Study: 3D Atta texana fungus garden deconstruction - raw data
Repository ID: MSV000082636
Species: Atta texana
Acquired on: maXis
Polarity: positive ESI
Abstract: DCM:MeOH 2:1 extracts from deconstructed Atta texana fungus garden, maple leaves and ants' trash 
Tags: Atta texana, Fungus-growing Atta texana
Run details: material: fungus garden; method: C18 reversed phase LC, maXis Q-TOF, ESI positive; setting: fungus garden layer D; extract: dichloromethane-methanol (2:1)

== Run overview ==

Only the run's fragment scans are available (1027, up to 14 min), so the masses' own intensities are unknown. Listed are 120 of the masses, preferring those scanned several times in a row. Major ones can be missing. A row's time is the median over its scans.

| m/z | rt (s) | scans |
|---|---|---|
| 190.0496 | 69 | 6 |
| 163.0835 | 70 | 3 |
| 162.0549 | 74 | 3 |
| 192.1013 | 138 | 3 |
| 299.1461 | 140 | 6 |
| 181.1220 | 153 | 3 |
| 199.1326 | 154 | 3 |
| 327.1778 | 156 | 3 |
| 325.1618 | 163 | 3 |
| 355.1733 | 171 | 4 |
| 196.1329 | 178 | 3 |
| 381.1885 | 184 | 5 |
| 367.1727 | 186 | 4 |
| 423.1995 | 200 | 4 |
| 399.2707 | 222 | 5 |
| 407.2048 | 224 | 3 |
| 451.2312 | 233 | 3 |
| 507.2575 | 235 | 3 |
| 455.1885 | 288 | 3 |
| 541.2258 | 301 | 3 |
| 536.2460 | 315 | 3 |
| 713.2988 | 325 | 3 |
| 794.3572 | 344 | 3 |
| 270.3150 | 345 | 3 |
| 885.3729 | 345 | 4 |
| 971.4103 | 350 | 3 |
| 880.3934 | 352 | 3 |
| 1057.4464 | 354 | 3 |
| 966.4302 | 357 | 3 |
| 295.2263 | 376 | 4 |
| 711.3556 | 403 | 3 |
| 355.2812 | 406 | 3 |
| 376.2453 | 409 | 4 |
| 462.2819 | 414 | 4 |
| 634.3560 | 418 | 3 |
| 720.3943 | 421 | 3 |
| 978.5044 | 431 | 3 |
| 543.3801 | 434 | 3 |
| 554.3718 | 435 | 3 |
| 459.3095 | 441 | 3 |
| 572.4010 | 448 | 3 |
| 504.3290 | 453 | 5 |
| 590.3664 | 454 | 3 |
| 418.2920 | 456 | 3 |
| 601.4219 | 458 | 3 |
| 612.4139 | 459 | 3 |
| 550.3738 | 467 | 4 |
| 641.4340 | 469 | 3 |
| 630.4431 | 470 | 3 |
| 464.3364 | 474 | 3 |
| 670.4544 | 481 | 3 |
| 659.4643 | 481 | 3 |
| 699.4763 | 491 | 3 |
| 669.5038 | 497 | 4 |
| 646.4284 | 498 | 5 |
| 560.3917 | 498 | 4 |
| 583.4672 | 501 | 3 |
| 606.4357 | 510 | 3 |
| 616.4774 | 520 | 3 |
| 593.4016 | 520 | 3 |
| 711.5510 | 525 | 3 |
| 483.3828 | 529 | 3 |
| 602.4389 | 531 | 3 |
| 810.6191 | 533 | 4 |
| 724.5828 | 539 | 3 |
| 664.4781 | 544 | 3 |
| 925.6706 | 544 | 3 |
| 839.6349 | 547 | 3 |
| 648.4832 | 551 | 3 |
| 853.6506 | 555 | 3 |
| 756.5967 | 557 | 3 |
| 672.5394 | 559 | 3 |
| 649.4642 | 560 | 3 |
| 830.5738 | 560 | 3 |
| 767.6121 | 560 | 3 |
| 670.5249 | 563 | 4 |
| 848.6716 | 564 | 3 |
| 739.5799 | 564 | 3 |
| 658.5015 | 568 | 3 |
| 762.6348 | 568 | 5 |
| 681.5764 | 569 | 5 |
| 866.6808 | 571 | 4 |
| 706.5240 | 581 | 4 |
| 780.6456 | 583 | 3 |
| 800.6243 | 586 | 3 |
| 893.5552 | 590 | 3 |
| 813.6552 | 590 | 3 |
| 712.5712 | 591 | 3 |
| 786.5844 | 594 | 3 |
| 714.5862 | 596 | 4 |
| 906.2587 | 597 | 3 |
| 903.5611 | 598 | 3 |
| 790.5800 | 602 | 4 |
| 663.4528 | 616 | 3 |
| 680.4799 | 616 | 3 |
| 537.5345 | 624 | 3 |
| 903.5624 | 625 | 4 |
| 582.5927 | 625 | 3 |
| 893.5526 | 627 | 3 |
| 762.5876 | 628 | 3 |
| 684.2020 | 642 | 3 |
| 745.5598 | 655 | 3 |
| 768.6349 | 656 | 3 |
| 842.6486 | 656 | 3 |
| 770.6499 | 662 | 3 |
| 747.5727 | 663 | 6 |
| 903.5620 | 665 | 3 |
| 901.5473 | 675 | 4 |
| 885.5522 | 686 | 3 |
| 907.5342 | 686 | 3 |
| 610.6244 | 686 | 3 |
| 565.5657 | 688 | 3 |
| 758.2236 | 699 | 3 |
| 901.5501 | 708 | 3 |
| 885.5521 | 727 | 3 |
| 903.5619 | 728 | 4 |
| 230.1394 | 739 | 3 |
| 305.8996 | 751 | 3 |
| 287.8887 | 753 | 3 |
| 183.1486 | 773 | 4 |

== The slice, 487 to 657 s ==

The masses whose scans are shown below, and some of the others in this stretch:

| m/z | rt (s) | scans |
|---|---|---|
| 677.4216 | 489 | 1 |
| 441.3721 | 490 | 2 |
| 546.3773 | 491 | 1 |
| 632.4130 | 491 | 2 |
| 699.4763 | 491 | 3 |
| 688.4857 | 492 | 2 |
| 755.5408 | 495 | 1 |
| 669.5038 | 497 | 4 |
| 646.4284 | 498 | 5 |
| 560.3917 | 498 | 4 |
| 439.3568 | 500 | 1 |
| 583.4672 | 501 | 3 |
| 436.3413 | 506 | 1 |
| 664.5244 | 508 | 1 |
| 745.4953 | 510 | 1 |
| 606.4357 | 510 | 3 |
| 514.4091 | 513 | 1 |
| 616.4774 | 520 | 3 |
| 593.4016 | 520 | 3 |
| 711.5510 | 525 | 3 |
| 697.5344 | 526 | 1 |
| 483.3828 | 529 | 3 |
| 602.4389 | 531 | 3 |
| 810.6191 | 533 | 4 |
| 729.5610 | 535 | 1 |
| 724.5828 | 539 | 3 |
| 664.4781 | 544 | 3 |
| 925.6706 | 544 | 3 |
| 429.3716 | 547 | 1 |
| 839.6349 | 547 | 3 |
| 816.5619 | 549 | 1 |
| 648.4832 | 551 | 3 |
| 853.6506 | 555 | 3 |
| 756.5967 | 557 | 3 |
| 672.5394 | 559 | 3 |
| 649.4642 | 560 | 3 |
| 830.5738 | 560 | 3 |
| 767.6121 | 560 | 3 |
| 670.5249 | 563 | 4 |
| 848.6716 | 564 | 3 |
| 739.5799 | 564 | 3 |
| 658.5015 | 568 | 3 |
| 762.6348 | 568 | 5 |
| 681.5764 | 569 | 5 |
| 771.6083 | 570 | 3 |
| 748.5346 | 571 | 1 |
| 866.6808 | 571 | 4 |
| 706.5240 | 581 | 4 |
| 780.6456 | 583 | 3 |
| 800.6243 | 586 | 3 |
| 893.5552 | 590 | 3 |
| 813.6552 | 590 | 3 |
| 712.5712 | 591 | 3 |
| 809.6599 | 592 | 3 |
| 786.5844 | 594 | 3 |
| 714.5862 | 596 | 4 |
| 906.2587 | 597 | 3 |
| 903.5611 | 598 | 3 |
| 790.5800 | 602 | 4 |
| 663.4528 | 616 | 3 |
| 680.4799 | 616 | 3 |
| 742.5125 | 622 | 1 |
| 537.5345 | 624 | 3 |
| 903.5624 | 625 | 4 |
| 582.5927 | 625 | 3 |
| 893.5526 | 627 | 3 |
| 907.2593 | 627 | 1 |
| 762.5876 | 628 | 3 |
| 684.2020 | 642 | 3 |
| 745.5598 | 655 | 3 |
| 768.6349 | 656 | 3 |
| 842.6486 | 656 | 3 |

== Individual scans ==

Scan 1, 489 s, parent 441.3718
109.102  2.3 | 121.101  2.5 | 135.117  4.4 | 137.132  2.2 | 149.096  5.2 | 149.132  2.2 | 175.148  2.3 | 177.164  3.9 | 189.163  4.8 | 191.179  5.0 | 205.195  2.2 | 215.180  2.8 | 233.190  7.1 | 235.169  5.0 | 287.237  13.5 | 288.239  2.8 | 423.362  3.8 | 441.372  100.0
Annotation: C30H48O2, [M+H]+: 11-oxo-alpha-amyrin or an isomer (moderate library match). CC1CCC2(C)CCC3(C)C(=CC(=O)C4C5(C)CCC(O)C(C)(C)C5CCC43C)C2C1C.
Peaks: 109.102 = C8H13+ | 121.101 = C9H13+ | 135.117 = C10H15+ | 137.132 = C10H17+ | 149.096 = C10H13O+ | 149.132 = C11H17+ | 175.148 = C13H19+ | 177.164 = C13H21+ | 189.163 = C14H21+ | 191.179 = C14H23+ | 215.180 = C16H23+ | 233.190 = C16H25O+ | 235.169 = C15H23O2+ | 287.237 = C20H31O+ (loss of C10H18O) | 423.362 = C30H47O+ (loss of H2O) | 441.372 = C30H49O2+ (precursor)

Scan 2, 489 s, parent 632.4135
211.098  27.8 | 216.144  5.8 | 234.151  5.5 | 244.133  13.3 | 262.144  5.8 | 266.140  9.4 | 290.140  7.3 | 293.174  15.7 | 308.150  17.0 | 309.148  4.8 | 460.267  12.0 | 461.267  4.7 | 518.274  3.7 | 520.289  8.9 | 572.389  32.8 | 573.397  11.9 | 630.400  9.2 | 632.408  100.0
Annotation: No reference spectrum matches. No confident formula.

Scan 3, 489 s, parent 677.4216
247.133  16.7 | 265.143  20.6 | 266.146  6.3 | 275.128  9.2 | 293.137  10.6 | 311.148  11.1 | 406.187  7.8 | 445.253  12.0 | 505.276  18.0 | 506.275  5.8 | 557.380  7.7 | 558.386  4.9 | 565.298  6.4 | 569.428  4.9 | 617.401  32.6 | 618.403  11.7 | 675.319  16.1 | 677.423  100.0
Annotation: Best ion formula, uncertain: C36H62NaO10+. Confidence 0.54.
Peaks: 247.133 = C15H19O3+ | 265.143 = C15H21O4+ | 275.128 = C16H19O4+ | 311.148 = C16H23O6+ | 505.276 = C26H42NaO8+ (loss of C10H20O2) | 557.380 = C32H54NaO6+ (loss of C4H8O4) | 558.386 = C32H55NaO6+• | 565.298 = C28H46NaO10+ (loss of C8H16) | 617.401 = C34H58NaO8+ (loss of C2H4O2) | 677.423 = C36H62NaO10+ (precursor)

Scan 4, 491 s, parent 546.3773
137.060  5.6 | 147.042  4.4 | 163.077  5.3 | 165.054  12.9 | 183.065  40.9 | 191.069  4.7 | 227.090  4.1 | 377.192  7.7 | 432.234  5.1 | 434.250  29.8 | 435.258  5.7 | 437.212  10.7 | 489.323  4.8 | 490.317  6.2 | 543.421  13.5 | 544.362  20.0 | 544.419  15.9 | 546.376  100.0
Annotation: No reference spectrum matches. No confident formula. Losses from the precursor: C4H8 to 490.317. Fragments with one fitting formula: 137.060 C8H9O2+.

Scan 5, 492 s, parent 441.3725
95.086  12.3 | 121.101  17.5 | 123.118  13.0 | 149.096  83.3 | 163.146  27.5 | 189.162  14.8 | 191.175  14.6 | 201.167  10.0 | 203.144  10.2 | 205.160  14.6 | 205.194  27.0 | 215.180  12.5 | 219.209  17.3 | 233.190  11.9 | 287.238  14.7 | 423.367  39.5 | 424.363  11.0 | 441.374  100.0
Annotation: Composition C30H49O2+; not identified further. A better scan would help confirm this.

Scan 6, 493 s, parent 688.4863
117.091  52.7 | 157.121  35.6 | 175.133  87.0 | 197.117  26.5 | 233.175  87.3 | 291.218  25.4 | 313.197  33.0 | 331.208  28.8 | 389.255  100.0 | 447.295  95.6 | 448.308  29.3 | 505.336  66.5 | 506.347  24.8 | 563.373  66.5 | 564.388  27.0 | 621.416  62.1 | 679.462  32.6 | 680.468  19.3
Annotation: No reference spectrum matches. No confident formula. Fragments with one fitting formula: 117.091 C6H13O2+.

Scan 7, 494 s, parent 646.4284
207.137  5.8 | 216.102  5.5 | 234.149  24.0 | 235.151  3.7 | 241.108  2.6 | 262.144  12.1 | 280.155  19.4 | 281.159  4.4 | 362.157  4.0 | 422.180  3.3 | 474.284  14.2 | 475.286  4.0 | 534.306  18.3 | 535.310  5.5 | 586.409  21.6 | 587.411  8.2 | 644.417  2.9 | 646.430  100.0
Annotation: Best ion formula, uncertain: C35H61NNaO8+. A better scan would help confirm this. Confidence 0.75.
Peaks: 207.137 = C13H19O2+ | 216.102 = C13H14NO2+ | 234.149 = C14H20NO2+ | 241.108 = C12H17O5+ | 262.144 = C15H20NO3+ | 280.155 = C15H22NO4+ | 362.157 = C17H25NNaO6+ | 422.180 = C19H29NNaO8+ | 474.284 = C25H41NNaO6+ (loss of C10H20O2) | 534.306 = C27H45NNaO8+ (loss of C8H16) | 646.430 = C35H61NNaO8+ (precursor)

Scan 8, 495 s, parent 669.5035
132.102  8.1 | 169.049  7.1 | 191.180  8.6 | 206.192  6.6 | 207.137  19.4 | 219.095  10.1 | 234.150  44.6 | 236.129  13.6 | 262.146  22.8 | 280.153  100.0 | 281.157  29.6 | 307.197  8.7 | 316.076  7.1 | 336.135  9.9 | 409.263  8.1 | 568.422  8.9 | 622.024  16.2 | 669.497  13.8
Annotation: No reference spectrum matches. No confident formula. Fragments with one fitting formula: 132.102 C6H14NO2+.

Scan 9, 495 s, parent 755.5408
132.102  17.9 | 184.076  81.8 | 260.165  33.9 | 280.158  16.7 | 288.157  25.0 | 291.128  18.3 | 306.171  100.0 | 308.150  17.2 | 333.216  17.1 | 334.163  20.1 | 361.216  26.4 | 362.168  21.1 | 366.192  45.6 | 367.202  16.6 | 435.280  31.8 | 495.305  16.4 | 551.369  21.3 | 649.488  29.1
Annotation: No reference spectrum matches. Ranked ion formulas (unconfirmed): C41H75N2O10+, score 0.12.

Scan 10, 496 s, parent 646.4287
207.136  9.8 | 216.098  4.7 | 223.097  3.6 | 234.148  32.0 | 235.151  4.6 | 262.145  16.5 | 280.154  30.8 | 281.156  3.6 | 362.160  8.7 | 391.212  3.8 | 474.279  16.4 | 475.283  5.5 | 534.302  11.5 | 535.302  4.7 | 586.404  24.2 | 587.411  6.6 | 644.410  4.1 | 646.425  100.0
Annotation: C35H61NNaO8+; most likely C35H61NO8 as [M+Na]+. No structure assigned. A better scan would help confirm this. Confidence 0.71.
Peaks: 207.136 = C11H20NaO2+ | 216.098 = C11H15NNaO2+ | 223.097 = C12H15O4+ | 234.148 = C14H20NO2+ | 262.145 = C15H20NO3+ | 280.154 = C15H22NO4+ | 391.212 = C22H31O6+ | 534.302 = C27H45NNaO8+ (loss of C8H16) | 646.425 = C35H61NNaO8+ (precursor)

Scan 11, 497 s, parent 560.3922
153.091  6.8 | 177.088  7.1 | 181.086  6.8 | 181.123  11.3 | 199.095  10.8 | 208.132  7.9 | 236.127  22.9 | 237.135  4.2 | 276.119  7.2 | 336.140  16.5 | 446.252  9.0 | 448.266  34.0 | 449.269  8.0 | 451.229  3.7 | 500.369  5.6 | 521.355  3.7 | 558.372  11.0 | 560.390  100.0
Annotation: C31H55NNaO6+; most likely C31H55NO6 as [M+Na]+. No structure assigned. A better scan would help confirm this. Confidence 0.78.
Peaks: 153.091 = C9H13O2+ | 177.088 = C9H14NaO2+ | 181.086 = C10H13O3+ | 181.123 = C11H17O2+ | 199.095 = C10H15O4+ | 208.132 = C12H18NO2+ | 236.127 = C13H18NO3+ | 237.135 = C13H19NO3+• | 276.119 = C13H19NNaO4+ | 336.140 = C15H23NNaO6+ | 446.252 = C23H37NNaO6+ (loss of C8H18) | 448.266 = C23H39NNaO6+ (loss of C8H16) | 500.369 = C29H51NNaO4+ (loss of C2H4O2) | 560.390 = C31H55NNaO6+ (precursor)

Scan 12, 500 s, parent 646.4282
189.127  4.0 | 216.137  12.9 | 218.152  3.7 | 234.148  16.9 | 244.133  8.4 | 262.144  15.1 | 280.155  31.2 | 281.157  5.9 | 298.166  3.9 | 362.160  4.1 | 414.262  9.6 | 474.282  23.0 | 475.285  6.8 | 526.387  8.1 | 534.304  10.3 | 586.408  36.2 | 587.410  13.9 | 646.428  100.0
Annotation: C35H61NNaO8+; most likely C35H61NO8 as [M+Na]+. No structure assigned. Confidence 0.74.
Peaks: 189.127 = C13H17O+ | 218.152 = C12H21NNaO+ | 234.148 = C14H20NO2+ | 244.133 = C15H18NO2+ | 262.144 = C15H20NO3+ | 280.155 = C15H22NO4+ | 298.166 = C15H24NO5+ | 414.262 = C23H37NNaO4+ | 474.282 = C25H41NNaO6+ (loss of C10H20O2) | 534.304 = C27H45NNaO8+ (loss of C8H16) | 586.408 = C33H57NNaO6+ (loss of C2H4O2) | 646.428 = C35H61NNaO8+ (precursor)

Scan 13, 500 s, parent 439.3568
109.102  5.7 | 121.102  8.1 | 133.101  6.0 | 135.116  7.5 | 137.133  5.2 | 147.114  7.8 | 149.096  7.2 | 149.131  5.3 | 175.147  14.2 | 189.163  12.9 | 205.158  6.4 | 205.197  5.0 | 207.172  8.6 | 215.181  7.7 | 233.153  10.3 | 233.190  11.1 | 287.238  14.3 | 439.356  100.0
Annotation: C30H47O2+; most likely C30H46O2 as [M+H]+. No structure assigned. Confidence 0.95. Class: Prenol lipids.
Peaks: 109.102 = C8H13+ | 121.102 = C9H13+ | 133.101 = C10H13+ | 135.116 = C10H15+ | 137.133 = C10H17+ | 149.096 = C10H13O+ | 175.147 = C13H19+ | 189.163 = C14H21+ | 205.158 = C14H21O+ | 233.153 = C15H21O2+ | 233.190 = C16H25O+ | 287.238 = C20H31O+ (loss of C10H16O) | 439.356 = C30H47O2+ (precursor)

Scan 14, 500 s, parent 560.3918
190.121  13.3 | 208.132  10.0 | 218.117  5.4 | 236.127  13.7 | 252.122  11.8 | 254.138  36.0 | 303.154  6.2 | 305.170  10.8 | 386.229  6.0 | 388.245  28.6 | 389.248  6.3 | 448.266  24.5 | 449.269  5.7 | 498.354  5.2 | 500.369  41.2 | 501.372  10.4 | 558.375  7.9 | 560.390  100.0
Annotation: C31H55NNaO6+; most likely C31H55NO6 as [M+Na]+. No structure assigned. Confidence 0.84.
Peaks: 190.121 = C10H17NNaO+ | 218.117 = C13H16NO2+ | 236.127 = C11H19NNaO3+ | 252.122 = C13H18NO4+ | 254.138 = C13H20NO4+ | 386.229 = C21H33NNaO4+ (loss of C10H22O2) | 388.245 = C21H35NNaO4+ (loss of C10H20O2) | 448.266 = C23H39NNaO6+ (loss of C8H16) | 498.354 = C29H49NNaO4+ (loss of C2H6O2) | 500.369 = C29H51NNaO4+ (loss of C2H4O2) | 560.390 = C31H55NNaO6+ (precursor)

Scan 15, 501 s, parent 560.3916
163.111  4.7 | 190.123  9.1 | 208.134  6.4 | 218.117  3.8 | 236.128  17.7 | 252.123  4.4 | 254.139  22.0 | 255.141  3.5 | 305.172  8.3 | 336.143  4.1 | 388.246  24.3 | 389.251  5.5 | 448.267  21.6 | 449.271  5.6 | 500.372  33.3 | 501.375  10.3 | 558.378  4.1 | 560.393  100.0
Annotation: C31H55NNaO6+; most likely C31H55NO6 as [M+Na]+. No structure assigned. Confidence 0.84.
Peaks: 163.111 = C11H15O+ | 190.123 = C12H16NO+ | 208.134 = C12H18NO2+ | 218.117 = C13H16NO2+ | 236.128 = C13H18NO3+ | 252.123 = C13H18NO4+ | 254.139 = C13H20NO4+ | 305.172 = C16H26NaO4+ | 336.143 = C15H23NNaO6+ | 388.246 = C21H35NNaO4+ (loss of C10H20O2) | 448.267 = C23H39NNaO6+ (loss of C8H16) | 560.393 = C31H55NNaO6+ (precursor)

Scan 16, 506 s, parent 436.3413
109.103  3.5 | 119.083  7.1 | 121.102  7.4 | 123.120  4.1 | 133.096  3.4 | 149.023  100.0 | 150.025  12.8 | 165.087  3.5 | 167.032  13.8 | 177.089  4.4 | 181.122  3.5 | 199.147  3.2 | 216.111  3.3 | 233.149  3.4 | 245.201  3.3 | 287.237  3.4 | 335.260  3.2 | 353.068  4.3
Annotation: Composition C26H46NO4+; not identified further. Confidence 0.95. Class: Benzene and substituted derivatives.
Chance of each structure for C26H42O4 [M+NH4]+: Dinonyl phthalate, CCCCCCCCCOC(=O)c1ccccc1C(=O)OCCCCCCCCC, p=8% | 2-octadecoxycarbonylbenzoic acid, CCCCCCCCCCCCCCCCCCOC(=O)c1ccccc1C(=O)O, p=4% | Octyl decyl phthalate, CCCCCCCCCCOC(=O)c1ccccc1C(=O)OCCCCCCCC, p=3% | bis(2-ethylheptyl) benzene-1,2-dicarboxylate, CCCCCC(CC)COC(=O)c1ccccc1C(=O)OCC(CC)CCCCC, p=3% | not listed, p=82%
Peaks: 149.023 = C8H5O3+

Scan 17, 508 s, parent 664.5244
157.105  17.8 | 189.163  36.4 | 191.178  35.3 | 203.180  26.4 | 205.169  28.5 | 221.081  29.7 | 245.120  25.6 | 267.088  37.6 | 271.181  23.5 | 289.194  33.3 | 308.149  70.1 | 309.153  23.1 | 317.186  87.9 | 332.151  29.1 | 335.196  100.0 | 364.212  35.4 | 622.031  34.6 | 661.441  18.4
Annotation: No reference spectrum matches. Ranked ion formulas (unconfirmed): C38H70N3O6+, score 0.16.

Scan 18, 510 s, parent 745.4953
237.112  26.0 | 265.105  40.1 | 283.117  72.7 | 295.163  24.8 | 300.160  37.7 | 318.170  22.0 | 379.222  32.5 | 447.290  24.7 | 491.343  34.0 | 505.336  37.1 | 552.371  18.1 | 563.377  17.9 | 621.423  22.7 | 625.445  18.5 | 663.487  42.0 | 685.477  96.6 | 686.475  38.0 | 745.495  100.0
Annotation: Best ion formula, uncertain: C38H75NaO10P+.
Peaks: 237.112 = C13H17O4+ | 283.117 = C14H19O6+ | 379.222 = C16H37NaO6P+ | 685.477 = C36H71NaO8P+ (loss of C2H4O2) | 745.495 = C38H75NaO10P+ (precursor)

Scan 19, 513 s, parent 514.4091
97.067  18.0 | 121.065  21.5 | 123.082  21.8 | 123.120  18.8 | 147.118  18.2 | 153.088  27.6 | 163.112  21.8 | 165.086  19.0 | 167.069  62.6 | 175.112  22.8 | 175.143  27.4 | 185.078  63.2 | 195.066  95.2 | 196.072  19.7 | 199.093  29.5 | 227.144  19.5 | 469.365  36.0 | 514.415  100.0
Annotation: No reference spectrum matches. No confident formula. Fragments with one fitting formula: 163.112 C11H15O+, 121.065 C8H9O+.

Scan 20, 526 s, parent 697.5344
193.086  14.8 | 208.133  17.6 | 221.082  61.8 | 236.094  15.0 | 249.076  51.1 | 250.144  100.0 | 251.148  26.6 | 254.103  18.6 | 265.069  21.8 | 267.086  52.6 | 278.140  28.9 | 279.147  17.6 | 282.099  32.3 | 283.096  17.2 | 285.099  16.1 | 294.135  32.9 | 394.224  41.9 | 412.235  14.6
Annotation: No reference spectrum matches. No confident formula.

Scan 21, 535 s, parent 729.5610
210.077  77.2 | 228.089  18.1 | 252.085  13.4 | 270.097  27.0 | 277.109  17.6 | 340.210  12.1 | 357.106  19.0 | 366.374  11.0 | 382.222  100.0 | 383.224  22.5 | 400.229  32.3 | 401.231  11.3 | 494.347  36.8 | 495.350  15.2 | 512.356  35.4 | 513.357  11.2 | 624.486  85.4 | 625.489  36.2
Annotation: Best ion formula, uncertain: C40H77N2O9+. Confidence 0.58.
Chance of each structure for C40H73NO9 [M+NH4]+: CCCCCCCCCCCCC(CCCCCCCCCCCC)COC1OC(COC(C)=O)C(OC(C)=O)C(OC(C)=O)C1NC(C)=O, p=38% | not listed, p=62%
Peaks: 210.077 = C10H12NO4+ | 228.089 = C13H12N2O2+• | 270.097 = C12H16NO6+ | 277.109 = C18H15NO2+• | 340.210 = C18H30NO5+ | 366.374 = C24H48NO+ | 382.222 = C20H32NO6+ | 512.356 = C28H50NO7+

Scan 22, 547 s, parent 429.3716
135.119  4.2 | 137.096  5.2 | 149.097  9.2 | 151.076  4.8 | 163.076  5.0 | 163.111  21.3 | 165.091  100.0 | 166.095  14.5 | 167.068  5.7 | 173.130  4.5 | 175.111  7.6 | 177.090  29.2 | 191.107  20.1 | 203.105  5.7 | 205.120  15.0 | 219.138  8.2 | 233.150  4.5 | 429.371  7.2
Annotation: Composition C29H49O2+; not identified further. Confidence 0.98. Class: Prenol lipids.
Chance of each structure for C29H48O2 [M+H]+: Cc1c(C)c2c(c(C)c1O)CCC(C)(C=CCC(C)CCCC(C)CCCC(C)C)O2, p=26% | not listed, p=74%
Peaks: 137.096 = C9H13O+ | 151.076 = C9H11O2+ | 163.076 = C10H11O2+ | 163.111 = C11H15O+ | 165.091 = C10H13O2+ | 175.111 = C12H15O+ | 177.090 = C11H13O2+ | 191.107 = C12H15O2+ | 219.138 = C14H19O2+ | 429.371 = C29H49O2+ (precursor)

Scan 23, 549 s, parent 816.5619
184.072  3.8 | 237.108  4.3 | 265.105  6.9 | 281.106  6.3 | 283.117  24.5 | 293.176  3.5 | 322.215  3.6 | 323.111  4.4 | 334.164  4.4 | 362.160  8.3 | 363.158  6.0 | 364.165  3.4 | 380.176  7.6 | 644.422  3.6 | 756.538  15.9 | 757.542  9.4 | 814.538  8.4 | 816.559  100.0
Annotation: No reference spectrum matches. No confident formula. Losses from the precursor: C2H4O2 to 756.538.

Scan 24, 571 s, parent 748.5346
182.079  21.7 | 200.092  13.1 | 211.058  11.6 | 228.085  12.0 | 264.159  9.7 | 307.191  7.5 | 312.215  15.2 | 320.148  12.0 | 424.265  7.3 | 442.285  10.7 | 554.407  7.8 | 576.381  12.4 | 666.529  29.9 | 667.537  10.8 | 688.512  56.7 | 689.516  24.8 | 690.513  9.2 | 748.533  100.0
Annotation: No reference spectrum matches. No confident formula. Losses from the precursor: C2H4O2 to 688.512.

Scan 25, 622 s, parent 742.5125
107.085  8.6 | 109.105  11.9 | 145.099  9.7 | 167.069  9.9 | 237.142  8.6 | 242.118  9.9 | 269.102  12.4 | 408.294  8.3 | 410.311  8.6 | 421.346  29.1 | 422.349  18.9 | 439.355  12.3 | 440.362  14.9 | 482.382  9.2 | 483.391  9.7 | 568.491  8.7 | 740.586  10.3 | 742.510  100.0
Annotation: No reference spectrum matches. No confident formula. Fragments with one fitting formula: 107.085 C8H11+.

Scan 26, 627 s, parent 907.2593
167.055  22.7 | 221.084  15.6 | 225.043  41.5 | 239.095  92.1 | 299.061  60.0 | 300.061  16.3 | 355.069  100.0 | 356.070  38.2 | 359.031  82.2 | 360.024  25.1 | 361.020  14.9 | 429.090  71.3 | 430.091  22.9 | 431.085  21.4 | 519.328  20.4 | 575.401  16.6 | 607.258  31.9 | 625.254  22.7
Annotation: Likely siloxane background ion. Confidence 0.95.

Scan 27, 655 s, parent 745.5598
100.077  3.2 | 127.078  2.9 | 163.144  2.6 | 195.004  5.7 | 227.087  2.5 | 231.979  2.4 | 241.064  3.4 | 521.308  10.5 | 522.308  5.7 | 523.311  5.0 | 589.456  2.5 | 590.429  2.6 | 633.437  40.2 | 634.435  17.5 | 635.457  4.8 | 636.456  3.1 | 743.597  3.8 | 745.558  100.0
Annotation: Best ion formula, uncertain: C45H77O8+. Confidence 0.58.
Peaks: 521.308 = C29H45O8+ | 633.437 = C37H61O8+ (loss of C8H16) | 745.558 = C45H77O8+ (precursor)

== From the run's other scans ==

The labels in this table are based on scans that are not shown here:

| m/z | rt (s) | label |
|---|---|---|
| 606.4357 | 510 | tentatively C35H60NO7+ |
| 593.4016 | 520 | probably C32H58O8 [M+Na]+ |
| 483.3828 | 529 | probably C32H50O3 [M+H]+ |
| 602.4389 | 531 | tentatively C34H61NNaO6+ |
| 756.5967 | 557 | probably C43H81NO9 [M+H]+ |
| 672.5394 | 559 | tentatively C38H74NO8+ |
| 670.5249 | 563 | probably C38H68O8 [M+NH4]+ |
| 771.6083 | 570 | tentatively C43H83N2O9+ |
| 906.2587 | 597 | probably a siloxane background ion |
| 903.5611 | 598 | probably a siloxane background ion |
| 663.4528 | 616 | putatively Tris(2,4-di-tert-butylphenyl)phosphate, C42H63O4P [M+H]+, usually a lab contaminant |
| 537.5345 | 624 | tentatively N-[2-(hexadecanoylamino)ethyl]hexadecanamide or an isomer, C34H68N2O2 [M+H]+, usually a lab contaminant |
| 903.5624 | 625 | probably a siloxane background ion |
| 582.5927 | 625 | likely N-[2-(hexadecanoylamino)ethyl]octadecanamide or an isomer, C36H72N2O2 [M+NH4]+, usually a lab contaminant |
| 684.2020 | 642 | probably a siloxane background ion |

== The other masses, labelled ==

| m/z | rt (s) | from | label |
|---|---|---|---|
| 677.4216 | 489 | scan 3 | tentatively C36H62NaO10+ |
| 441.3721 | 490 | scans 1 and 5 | tentatively 11-oxo-alpha-amyrin or an isomer, C30H48O2 [M+H]+ |
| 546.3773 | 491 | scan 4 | unlabelled |
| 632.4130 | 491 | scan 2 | unlabelled |
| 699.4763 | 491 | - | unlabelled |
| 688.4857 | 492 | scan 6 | unlabelled |
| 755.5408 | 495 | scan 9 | unlabelled |
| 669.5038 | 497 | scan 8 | unlabelled |
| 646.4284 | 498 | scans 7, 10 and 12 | probably C35H61NO8 [M+Na]+ |
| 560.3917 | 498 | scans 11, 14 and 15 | probably C31H55NO6 [M+Na]+ |
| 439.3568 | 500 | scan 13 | probably C30H46O2 [M+H]+ |
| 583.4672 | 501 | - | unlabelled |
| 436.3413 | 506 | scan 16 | C26H46NO4+ |
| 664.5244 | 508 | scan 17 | unlabelled |
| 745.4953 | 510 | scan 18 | tentatively C38H75NaO10P+ |
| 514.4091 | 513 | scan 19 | unlabelled |
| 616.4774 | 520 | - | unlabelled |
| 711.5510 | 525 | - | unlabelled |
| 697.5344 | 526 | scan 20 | unlabelled |
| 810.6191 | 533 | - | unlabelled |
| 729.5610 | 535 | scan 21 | tentatively C40H77N2O9+ |
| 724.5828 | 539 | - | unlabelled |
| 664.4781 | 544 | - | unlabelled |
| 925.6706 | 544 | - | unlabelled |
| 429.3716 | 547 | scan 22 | C29H49O2+ |
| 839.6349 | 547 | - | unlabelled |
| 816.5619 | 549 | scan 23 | unlabelled |
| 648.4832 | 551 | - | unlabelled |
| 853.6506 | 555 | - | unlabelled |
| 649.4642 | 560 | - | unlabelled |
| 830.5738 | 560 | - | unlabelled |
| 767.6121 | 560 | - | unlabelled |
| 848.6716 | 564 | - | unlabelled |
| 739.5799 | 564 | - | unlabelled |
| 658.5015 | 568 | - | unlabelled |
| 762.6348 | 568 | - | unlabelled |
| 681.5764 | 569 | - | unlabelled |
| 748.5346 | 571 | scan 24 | unlabelled |
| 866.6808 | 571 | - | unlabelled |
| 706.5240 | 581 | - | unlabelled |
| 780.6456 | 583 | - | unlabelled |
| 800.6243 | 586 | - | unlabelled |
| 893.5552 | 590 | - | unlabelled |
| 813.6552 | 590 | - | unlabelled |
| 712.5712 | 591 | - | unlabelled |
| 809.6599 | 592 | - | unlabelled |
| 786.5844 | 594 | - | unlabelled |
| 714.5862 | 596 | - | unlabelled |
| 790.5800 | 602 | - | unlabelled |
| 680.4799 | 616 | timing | probably [M+NH4]+ of the molecule that gives 663.4528 (putatively Tris(2,4-di-tert-butylphenyl)phosphate), usually a lab contaminant |
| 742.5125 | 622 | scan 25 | unlabelled |
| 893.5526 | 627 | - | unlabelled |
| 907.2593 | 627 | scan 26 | probably a siloxane background ion |
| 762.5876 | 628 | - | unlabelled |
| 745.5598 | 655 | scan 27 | tentatively C45H77O8+ |
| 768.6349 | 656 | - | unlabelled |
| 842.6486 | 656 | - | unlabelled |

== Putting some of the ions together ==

- At 616 s, 2 masses probably come from one molecule, putatively Tris(2,4-di-tert-butylphenyl)phosphate (C42H63O4P), usually a lab contaminant: 663.4528 [M+H]+ and 680.4799 [M+NH4]+.